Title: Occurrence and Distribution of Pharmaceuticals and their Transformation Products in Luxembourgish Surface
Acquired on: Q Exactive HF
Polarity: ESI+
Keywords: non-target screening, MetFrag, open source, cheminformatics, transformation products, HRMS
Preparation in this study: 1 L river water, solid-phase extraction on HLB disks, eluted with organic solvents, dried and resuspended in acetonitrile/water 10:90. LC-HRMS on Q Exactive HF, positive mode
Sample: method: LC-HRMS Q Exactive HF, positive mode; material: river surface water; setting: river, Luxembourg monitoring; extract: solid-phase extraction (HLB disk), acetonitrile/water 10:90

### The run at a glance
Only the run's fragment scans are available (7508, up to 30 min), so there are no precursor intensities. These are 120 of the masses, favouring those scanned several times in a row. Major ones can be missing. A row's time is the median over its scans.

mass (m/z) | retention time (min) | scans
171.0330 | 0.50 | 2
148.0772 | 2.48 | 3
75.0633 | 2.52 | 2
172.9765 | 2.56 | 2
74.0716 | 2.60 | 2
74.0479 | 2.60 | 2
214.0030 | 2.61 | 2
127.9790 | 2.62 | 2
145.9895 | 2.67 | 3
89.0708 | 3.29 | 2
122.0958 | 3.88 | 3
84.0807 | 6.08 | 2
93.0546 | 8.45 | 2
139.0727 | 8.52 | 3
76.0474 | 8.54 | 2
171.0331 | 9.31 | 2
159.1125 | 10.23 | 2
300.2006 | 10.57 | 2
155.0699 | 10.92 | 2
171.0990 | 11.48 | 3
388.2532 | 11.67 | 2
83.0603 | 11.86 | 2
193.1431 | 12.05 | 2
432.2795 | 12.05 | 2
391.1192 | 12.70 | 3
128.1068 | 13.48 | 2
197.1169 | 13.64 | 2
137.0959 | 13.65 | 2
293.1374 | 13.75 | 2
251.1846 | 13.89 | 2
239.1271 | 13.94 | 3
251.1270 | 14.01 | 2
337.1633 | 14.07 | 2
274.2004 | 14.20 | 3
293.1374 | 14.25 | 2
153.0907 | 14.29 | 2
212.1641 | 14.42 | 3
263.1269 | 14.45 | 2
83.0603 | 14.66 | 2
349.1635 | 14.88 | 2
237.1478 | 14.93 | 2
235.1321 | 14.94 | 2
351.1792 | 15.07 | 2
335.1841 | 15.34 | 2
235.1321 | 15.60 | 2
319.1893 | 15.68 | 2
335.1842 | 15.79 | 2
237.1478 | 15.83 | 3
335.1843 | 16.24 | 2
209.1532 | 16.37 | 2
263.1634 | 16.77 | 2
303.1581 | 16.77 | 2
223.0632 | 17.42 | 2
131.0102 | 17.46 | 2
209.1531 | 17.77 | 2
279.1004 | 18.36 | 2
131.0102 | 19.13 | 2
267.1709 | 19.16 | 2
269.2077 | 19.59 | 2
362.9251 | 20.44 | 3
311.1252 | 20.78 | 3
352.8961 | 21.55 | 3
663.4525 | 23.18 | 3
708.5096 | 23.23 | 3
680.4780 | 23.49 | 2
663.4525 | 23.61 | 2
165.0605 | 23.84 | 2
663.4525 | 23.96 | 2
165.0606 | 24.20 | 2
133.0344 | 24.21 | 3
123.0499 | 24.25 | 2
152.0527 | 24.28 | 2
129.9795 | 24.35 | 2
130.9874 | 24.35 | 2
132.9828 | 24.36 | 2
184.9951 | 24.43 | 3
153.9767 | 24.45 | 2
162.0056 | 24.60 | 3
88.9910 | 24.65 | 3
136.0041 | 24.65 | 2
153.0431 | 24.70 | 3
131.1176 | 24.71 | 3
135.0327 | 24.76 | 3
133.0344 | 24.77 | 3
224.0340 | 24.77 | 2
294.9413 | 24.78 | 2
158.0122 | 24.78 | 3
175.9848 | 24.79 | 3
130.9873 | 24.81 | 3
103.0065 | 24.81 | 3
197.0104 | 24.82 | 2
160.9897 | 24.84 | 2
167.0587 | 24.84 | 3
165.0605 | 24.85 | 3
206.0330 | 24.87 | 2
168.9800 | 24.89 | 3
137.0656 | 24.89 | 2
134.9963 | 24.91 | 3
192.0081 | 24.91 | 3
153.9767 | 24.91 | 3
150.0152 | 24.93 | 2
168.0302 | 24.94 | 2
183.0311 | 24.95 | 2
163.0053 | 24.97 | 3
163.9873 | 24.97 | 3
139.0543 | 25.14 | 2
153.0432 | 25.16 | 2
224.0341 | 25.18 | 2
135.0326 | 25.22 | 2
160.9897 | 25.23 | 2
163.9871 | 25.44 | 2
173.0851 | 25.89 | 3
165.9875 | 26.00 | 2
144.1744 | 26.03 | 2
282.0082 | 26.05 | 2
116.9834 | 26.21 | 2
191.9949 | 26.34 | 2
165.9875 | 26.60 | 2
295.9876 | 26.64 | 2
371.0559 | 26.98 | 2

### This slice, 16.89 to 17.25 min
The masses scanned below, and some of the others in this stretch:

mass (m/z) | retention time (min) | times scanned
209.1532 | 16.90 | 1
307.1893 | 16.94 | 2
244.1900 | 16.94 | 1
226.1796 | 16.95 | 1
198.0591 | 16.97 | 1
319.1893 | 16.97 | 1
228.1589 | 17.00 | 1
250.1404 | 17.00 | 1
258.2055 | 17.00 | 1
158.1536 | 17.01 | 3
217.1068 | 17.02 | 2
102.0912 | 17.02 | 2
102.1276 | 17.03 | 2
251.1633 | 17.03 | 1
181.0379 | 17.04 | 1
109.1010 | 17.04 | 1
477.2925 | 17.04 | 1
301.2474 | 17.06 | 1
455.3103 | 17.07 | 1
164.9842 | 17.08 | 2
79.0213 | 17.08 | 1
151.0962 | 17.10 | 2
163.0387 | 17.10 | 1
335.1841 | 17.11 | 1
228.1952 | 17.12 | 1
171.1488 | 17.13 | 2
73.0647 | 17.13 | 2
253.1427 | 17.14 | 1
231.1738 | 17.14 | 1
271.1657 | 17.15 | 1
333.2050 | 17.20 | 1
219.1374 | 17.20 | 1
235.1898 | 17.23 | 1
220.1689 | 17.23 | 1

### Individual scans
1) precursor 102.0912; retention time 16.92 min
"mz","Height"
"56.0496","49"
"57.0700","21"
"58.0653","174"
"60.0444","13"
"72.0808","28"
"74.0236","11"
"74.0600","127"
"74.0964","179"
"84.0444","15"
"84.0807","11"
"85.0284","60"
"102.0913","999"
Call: Ion formula C5H12NO+; adduct and structure open. Confidence 1.00.
Fragment ions: 102.0913: C5H12NO+ (precursor); 84.0807: C5H10N+ loss of H2O; 74.0964: C4H12N+ loss of CO; 74.0600: C3H8NO+ loss of C2H4; 72.0808: C4H10N+ loss of CH2O; 60.0444: C2H6NO+ loss of C3H6; 58.0653: C3H8N+ loss of C2H4O; 57.0700: C4H9+ loss of CH3NO; 56.0496: C3H6N+ loss of C2H6O

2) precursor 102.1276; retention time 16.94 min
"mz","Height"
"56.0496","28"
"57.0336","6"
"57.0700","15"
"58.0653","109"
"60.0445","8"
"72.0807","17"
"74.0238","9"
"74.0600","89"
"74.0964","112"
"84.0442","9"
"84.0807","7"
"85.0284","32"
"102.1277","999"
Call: Tentatively Triethylamine, CCN(CC)CC (C6H15N, [M+H]+). Confidence 0.56. Class: Organonitrogen compounds.
Candidates for C6H15N [M+H]+, with the chance of each: Triethylamine, CCN(CC)CC (0.56); not listed (0.44)
Fragment ions: 102.1277: C6H16N+ (precursor); 74.0964: C4H12N+ loss of C2H4; 72.0807: C4H10N+ loss of C2H6; 58.0653: C3H8N+ loss of C3H8; 57.0700: C4H9+ loss of C2H7N

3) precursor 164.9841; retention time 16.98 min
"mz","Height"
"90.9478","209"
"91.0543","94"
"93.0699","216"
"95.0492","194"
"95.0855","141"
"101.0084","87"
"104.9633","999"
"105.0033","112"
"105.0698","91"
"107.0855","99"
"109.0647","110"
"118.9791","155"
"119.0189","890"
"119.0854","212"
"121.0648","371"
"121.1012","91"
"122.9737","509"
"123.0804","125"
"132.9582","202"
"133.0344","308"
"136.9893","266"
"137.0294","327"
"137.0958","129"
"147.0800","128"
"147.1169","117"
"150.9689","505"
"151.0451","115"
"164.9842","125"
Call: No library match. No confident formula. Mass differences fit CO to 136.9893, CH4O to 132.9582, C2H2O to 122.9737, C2H4O2 to 104.9633.

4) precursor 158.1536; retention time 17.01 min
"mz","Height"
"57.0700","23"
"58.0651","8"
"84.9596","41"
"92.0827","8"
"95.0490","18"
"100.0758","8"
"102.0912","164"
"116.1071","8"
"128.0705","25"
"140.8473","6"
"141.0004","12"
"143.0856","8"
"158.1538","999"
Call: Ion C9H20NO+, likely [M+H]+ of C9H19NO; structure open. Confidence 0.96.
Fragment ions: 158.1538: C9H20NO+ (precursor); 116.1071: C6H14NO+ loss of C3H6; 102.0912: C5H12NO+ loss of C4H8; 100.0758: C5H10NO+ loss of C4H10; 58.0651: C3H8N+ loss of C6H12O; 57.0700: C4H9+ loss of C5H11NO

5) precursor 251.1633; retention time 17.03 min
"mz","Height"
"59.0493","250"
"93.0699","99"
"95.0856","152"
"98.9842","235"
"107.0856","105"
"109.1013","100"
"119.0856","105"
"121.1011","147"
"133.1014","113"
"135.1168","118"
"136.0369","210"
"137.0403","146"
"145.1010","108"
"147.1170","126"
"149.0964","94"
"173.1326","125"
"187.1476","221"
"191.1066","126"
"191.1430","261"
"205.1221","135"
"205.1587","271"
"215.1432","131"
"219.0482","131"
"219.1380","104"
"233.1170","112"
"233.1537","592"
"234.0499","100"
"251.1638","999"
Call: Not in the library, but it fragments like parthenolide (C=C1C(=O)OC2C1CCC(C)=CCCC1(C)OC21) offset by +2.0157 = +H2. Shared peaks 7, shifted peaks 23. Formula C15H22O3, [M+H]+. Treat the relationship as a lead only.
Fragment ions: 251.1638: C15H23O3+ (precursor); 233.1537: C15H21O2+ loss of H2O; 215.1432: C15H19O+ loss of 2 H2O; 205.1587: C14H21O+ loss of CH2O2; 205.1221: C13H17O2+ loss of C2H6O; 191.1430: C13H19O+ loss of C2H4O2; 191.1066: C12H15O2+ loss of C3H8O; 187.1476: C14H19+ loss of CH2O2 + H2O; 173.1326: C13H17+ loss of C2H6O3; 149.0964: C10H13O+ loss of C5H10O2; 147.1170: C11H15+ loss of C4H8O3; 145.1010: C11H13+ loss of C4H10O3; 135.1168: C10H15+ loss of C5H8O3; 133.1014: C10H13+ loss of C5H10O3; 121.1011: C9H13+ loss of C6H10O3; 119.0856: C9H11+ loss of C6H12O3; 109.1013: C8H13+ loss of C7H10O3; 107.0856: C8H11+ loss of C7H12O3; 95.0856: C7H11+ loss of C8H12O3; 93.0699: C7H9+ loss of C8H14O3

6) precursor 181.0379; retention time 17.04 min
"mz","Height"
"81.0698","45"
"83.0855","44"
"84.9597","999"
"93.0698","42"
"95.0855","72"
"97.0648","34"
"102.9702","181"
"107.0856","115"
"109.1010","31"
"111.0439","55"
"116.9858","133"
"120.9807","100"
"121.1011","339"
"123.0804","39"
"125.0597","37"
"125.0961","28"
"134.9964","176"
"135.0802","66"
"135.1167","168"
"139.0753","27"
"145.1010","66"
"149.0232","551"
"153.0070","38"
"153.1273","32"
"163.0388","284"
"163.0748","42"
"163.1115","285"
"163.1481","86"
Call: Reads as calcium adduct ion (CaC4H13O5+). Confidence 0.87.

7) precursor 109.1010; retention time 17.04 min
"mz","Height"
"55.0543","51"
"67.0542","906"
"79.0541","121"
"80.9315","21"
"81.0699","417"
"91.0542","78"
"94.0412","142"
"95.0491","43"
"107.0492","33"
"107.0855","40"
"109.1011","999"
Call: Ion formula C8H13+; adduct and structure open. Confidence 1.00.
Fragment ions: 109.1011: C8H13+ (precursor); 81.0699: C6H9+ loss of C2H4; 79.0541: C6H7+ loss of C2H6; 67.0542: C5H7+ loss of C3H6; 55.0543: C4H7+ loss of C4H6

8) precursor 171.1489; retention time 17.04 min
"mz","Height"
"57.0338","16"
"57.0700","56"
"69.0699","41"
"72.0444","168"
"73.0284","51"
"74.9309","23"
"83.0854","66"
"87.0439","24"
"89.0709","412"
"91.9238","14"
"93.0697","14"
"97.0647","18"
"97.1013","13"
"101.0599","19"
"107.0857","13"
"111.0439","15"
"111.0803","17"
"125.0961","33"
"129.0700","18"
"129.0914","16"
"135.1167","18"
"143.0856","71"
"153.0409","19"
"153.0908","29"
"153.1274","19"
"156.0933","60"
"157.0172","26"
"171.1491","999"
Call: [M+H]+ of C9H18N2O; a weak lead is 3-Cyclohexyl-1,1-dimethylurea, CN(C)C(=O)NC1CCCCC1 or something close to it. Confidence 0.52.
Candidates for C9H18N2O [M+H]+, with the chance of each: 3-Cyclohexyl-1,1-dimethylurea, CN(C)C(=O)NC1CCCCC1 (0.32); not listed (0.68)
Fragment ions: 171.1491: C9H19N2O+ (precursor); 125.0961: C8H13O+ loss of CH6N2; 111.0803: C7H11O+ loss of C2H8N2; 97.0647: C6H9O+ loss of C3H10N2; 89.0709: C3H9N2O+ loss of C6H10; 83.0854: C6H11+ loss of C3H8N2O; 72.0444: C3H6NO+ loss of C6H13N; 69.0699: C5H9+ loss of C4H10N2O; 57.0700: C4H9+ loss of C5H10N2O

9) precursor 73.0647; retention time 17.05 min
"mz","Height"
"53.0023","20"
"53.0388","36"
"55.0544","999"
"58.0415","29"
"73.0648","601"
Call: Ion C4H9O+, likely [M+H]+ of C4H8O; structure open. Confidence 0.95. Class: Organooxygen compounds.
Candidates for C4H8O [M+H]+, with the chance of each: Butanone, CCC(C)=O (0.47); 2-methylpropanal, CC(C)C=O (0.11); not listed (0.42)
Fragment ions: 73.0648: C4H9O+ (precursor); 55.0544: C4H7+ loss of H2O

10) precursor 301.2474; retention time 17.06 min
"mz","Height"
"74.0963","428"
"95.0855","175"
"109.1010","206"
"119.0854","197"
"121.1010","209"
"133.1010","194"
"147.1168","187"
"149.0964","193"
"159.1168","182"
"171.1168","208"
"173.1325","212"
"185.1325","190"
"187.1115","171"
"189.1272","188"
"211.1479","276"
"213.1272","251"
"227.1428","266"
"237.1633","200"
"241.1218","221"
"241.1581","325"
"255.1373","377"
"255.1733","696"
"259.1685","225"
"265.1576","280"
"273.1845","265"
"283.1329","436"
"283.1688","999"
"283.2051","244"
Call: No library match. No confident formula. Small ions: 109.1010 C8H13+, 95.0855 C7H11+, 74.0963 C4H12N+.

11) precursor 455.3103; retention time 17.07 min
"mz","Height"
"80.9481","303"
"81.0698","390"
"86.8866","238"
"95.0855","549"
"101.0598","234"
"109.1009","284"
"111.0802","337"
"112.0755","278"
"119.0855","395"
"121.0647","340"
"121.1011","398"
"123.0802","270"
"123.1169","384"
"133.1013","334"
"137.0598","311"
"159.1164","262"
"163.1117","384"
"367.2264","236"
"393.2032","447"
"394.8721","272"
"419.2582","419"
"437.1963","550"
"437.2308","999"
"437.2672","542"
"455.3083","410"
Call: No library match. No confident formula. Small ions: 163.1117 C11H15O+, 159.1164 C12H15+, 137.0598 C8H9O2+, 133.1013 C10H13+, 123.1169 C9H15+, 123.0802 C8H11O+, 121.1011 C9H13+, 121.0647 C8H9O+, 119.0855 C9H11+, 112.0755 C6H10NO+, 111.0802 C7H11O+, 109.1009 C8H13+, 101.0598 C5H9O2+, 95.0855 C7H11+, 81.0698 C6H9+.

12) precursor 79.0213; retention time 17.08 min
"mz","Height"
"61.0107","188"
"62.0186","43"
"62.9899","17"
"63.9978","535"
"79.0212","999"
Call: [M+H]+ of C2H6OS: Dimethyl sulfoxide, C[S+](C)[O-]. Confidence 0.90.
Candidates for C2H6OS [M+H]+, with the chance of each: Dimethyl sulfoxide, C[S+](C)[O-] (0.90); not listed (0.10)
Fragment ions: 79.0212: C2H7OS+ (precursor); 61.0107: C2H5S+ loss of H2O

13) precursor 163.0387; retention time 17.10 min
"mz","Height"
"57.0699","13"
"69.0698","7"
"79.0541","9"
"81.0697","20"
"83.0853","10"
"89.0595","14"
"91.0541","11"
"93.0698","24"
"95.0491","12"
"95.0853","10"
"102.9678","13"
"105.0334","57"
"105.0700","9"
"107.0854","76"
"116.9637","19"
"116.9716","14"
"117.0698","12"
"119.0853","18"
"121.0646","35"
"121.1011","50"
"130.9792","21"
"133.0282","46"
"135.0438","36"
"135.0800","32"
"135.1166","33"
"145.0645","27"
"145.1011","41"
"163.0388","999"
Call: Ion formula C9H7O3+; adduct and structure open.

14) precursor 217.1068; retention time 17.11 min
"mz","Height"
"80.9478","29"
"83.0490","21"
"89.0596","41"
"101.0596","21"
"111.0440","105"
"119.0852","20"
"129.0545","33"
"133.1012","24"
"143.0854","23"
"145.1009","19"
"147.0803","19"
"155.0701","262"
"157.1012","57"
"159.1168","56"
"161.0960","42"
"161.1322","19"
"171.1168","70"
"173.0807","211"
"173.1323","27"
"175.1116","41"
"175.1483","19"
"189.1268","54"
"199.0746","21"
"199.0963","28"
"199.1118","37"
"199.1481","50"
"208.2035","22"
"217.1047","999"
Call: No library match. Ranked ion formulas (unconfirmed): C10H17O5+, score 0.72. Top candidate: [M+H]+ of C10H16O5. Under C10H17O5+: assigned ions: 199.0963 C10H15O4+, 173.0807 C8H13O4+, 155.0701 C8H11O3+, 129.0545 C6H9O3+, 119.0852 C9H11+, 111.0440 C6H7O2+, 101.0596 C5H9O2+, 89.0596 C4H9O2+, 83.0490 C5H7O+. Mass differences fit H2O to 199.0963.

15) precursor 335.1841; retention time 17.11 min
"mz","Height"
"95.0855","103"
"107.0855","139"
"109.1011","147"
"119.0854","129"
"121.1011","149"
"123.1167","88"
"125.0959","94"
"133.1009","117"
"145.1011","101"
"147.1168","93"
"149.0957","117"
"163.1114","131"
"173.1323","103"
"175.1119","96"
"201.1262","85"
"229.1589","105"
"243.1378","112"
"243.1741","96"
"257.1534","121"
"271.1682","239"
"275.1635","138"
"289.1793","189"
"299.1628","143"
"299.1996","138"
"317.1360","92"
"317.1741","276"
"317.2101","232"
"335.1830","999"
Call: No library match. No confident formula. Mass differences fit H2O to 317.1741, 2 H2O to 299.1628, CH2O2 to 289.1793, CH2O2 + H2O to 271.1682. Small ions: 173.1323 C13H17+, 163.1114 C11H15O+, 149.0957 C10H13O+, 147.1168 C11H15+, 145.1011 C11H13+, 133.1009 C10H13+, 125.0959 C8H13O+, 123.1167 C9H15+, 121.1011 C9H13+, 119.0854 C9H11+, 109.1011 C8H13+, 107.0855 C8H11+, 95.0855 C7H11+.

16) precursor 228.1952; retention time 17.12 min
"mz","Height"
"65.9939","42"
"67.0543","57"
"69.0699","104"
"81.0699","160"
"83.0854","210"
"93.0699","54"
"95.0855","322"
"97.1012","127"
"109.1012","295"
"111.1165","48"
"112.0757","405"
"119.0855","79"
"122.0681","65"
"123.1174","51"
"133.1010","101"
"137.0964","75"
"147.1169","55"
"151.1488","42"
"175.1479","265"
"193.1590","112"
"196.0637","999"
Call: Best ion formula, uncertain: C13H26NO2+. Confidence 0.64.
Fragment ions: 193.1590: C13H21O+ loss of H2O + NH3; 175.1479: C13H19+ loss of 2 H2O + NH3; 151.1488: C11H19+ loss of C2H7NO2; 147.1169: C11H15+; 133.1010: C10H13+; 123.1174: C9H15+ loss of C4H11NO2; 119.0855: C9H11+; 112.0757: C6H10NO+ loss of C7H16O; 111.1165: C8H15+ loss of C5H11NO2; 109.1012: C8H13+ loss of C5H13NO2; 97.1012: C7H13+ loss of C6H13NO2; 95.0855: C7H11+ loss of C6H15NO2; 93.0699: C7H9+; 83.0854: C6H11+ loss of C7H15NO2; 81.0699: C6H9+ loss of C7H17NO2; 69.0699: C5H9+ loss of C8H17NO2; 67.0543: C5H7+ loss of C8H19NO2

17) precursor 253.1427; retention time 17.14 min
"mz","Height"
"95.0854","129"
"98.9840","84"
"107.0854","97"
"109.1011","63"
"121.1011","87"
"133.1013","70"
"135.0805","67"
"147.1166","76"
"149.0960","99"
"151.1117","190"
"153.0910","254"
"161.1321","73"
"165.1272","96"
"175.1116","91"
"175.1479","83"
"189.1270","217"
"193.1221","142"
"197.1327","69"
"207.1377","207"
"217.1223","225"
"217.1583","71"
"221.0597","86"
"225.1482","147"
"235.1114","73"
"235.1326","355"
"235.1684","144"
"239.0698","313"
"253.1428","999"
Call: Best ion formula, uncertain: C14H21O4+. Confidence 0.86.
Fragment ions: 253.1428: C14H21O4+ (precursor); 235.1326: C14H19O3+ loss of H2O; 225.1482: C13H21O3+ loss of CO; 217.1223: C14H17O2+ loss of 2 H2O; 207.1377: C13H19O2+ loss of CH2O2; 193.1221: C12H17O2+ loss of C2H4O2; 189.1270: C13H17O+ loss of CH2O2 + H2O; 175.1479: C13H19+ loss of CH2O4; 175.1116: C12H15O+ loss of C2H6O3; 165.1272: C11H17O+ loss of C3H4O3; 161.1321: C12H17+ loss of C2H4O4; 153.0910: C9H13O2+ loss of C5H8O2; 151.1117: C10H15O+ loss of C4H6O3; 149.0960: C10H13O+ loss of C4H8O3; 147.1166: C11H15+ loss of C3H6O4; 135.0805: C9H11O+ loss of C5H10O3; 133.1013: C10H13+ loss of C4H8O4; 121.1011: C9H13+ loss of C5H8O4; 109.1011: C8H13+ loss of C6H8O4; 107.0854: C8H11+ loss of C6H10O4; 95.0854: C7H11+ loss of C7H10O4

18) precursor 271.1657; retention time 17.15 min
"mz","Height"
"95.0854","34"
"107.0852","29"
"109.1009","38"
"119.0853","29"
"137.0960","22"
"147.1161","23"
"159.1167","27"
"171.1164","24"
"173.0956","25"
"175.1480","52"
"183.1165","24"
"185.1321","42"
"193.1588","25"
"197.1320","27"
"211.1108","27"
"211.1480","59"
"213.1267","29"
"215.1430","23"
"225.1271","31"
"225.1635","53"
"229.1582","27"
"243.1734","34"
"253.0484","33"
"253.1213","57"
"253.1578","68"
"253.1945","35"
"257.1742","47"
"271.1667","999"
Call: Best ion formula, uncertain: C16H24NaO2+. This ion alone may not settle the call. Confidence 0.51.
Fragment ions: 271.1667: C16H24NaO2+ (precursor); 229.1582: C16H21O+; 215.1430: C15H19O+; 211.1480: C16H19+; 197.1320: C15H17+; 193.1588: C13H21O+ loss of C3H3NaO; 185.1321: C14H17+; 183.1165: C14H15+; 175.1480: C13H19+ loss of C3H5NaO2; 173.0956: C12H13O+; 171.1164: C13H15+; 159.1167: C12H15+ loss of C4H9NaO2; 147.1161: C11H15+ loss of C5H9NaO2; 137.0960: C9H13O+ loss of C7H11NaO; 119.0853: C9H11+ loss of C7H13NaO2; 109.1009: C8H13+ loss of C8H11NaO2; 107.0852: C8H11+ loss of C8H13NaO2; 95.0854: C7H11+ loss of C9H13NaO2

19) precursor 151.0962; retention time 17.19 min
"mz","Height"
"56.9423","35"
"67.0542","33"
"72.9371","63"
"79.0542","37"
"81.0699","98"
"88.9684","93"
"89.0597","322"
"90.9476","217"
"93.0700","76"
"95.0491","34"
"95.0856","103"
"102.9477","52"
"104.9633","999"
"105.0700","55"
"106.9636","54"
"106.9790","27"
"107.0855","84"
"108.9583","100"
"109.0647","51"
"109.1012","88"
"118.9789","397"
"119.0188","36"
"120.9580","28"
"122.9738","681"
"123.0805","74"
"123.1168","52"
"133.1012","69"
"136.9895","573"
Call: Ion C6H15O4+, likely [M+H]+ of C6H14O4; structure open. Much of the strong signal is not assigned to this ion.

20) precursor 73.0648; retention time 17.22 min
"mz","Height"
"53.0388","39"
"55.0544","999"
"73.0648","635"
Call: Ion C4H9O+, likely [M+H]+ of C4H8O; structure open. Confidence 0.95. Class: Organooxygen compounds.
Candidates for C4H8O [M+H]+, with the chance of each: Butanone, CCC(C)=O (0.47); 2-methylpropanal, CC(C)C=O (0.11); not listed (0.42)
Fragment ions: 73.0648: C4H9O+ (precursor); 55.0544: C4H7+ loss of H2O

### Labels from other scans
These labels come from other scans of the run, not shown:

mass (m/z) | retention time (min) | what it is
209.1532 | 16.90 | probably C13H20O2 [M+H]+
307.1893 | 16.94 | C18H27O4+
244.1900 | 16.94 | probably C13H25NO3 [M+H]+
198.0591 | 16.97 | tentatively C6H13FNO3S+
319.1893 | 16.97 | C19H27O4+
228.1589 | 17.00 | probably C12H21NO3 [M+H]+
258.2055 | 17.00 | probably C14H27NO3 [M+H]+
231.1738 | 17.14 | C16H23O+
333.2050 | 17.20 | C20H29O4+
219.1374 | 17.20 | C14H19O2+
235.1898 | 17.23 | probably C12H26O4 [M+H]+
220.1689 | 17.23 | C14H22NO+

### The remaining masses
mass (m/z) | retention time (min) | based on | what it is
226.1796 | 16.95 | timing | probably [M+NH4]+ of the molecule that gives 209.1532 (C13H20O2)
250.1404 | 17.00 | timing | probably [M+Na]+ of the molecule that gives 228.1589 (C12H21NO3)
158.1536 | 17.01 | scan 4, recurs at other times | probably C9H19NO [M+H]+ (perhaps background, or a peak's tail)
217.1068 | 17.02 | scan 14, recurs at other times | no label (perhaps background, or a peak's tail)
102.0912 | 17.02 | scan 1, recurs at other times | C5H12NO+ (perhaps background, or a peak's tail)
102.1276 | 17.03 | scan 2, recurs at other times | tentatively Triethylamine, C6H15N [M+H]+, usually a lab contaminant (perhaps background, or a peak's tail)
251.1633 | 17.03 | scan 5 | probably C15H22O3 [M+H]+
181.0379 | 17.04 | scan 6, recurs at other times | probably a calcium adduct ion (perhaps background, or a peak's tail)
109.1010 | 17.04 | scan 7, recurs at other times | C8H13+ (perhaps background, or a peak's tail)
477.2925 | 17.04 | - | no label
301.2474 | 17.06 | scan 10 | no label
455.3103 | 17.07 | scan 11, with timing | probably [2M+H]+ of the molecule that gives 228.1589 (C12H21NO3)
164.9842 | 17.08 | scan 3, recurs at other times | no label (perhaps background, or a peak's tail)
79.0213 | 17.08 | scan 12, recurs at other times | Dimethyl sulfoxide, C2H6OS [M+H]+, usually a lab contaminant (perhaps background, or a peak's tail)
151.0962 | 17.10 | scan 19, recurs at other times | probably C6H14O4 [M+H]+ (the spectrum may be mixed) (perhaps background, or a peak's tail)
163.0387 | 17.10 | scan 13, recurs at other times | probably C9H7O3+ (perhaps background, or a peak's tail)
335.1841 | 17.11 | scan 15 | no label
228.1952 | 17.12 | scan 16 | tentatively C13H26NO2+
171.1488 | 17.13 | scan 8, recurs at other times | tentatively 3-Cyclohexyl-1,1-dimethylurea or an isomer, C9H18N2O [M+H]+ (perhaps background, or a peak's tail)
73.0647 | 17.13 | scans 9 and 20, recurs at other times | probably C4H8O [M+H]+ (perhaps background, or a peak's tail)
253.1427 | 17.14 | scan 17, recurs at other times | tentatively C14H21O4+ (perhaps background, or a peak's tail)
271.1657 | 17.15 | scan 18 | tentatively C16H24NaO2+

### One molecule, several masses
- At 16.90 min, 2 masses probably come from one molecule, C13H20O2: 209.1532 [M+H]+ and 226.1796 [M+NH4]+.
- At 17.00 min, 3 masses probably come from one molecule, C12H21NO3: 228.1589 [M+H]+, 250.1404 [M+Na]+ and 455.3103 [2M+H]+.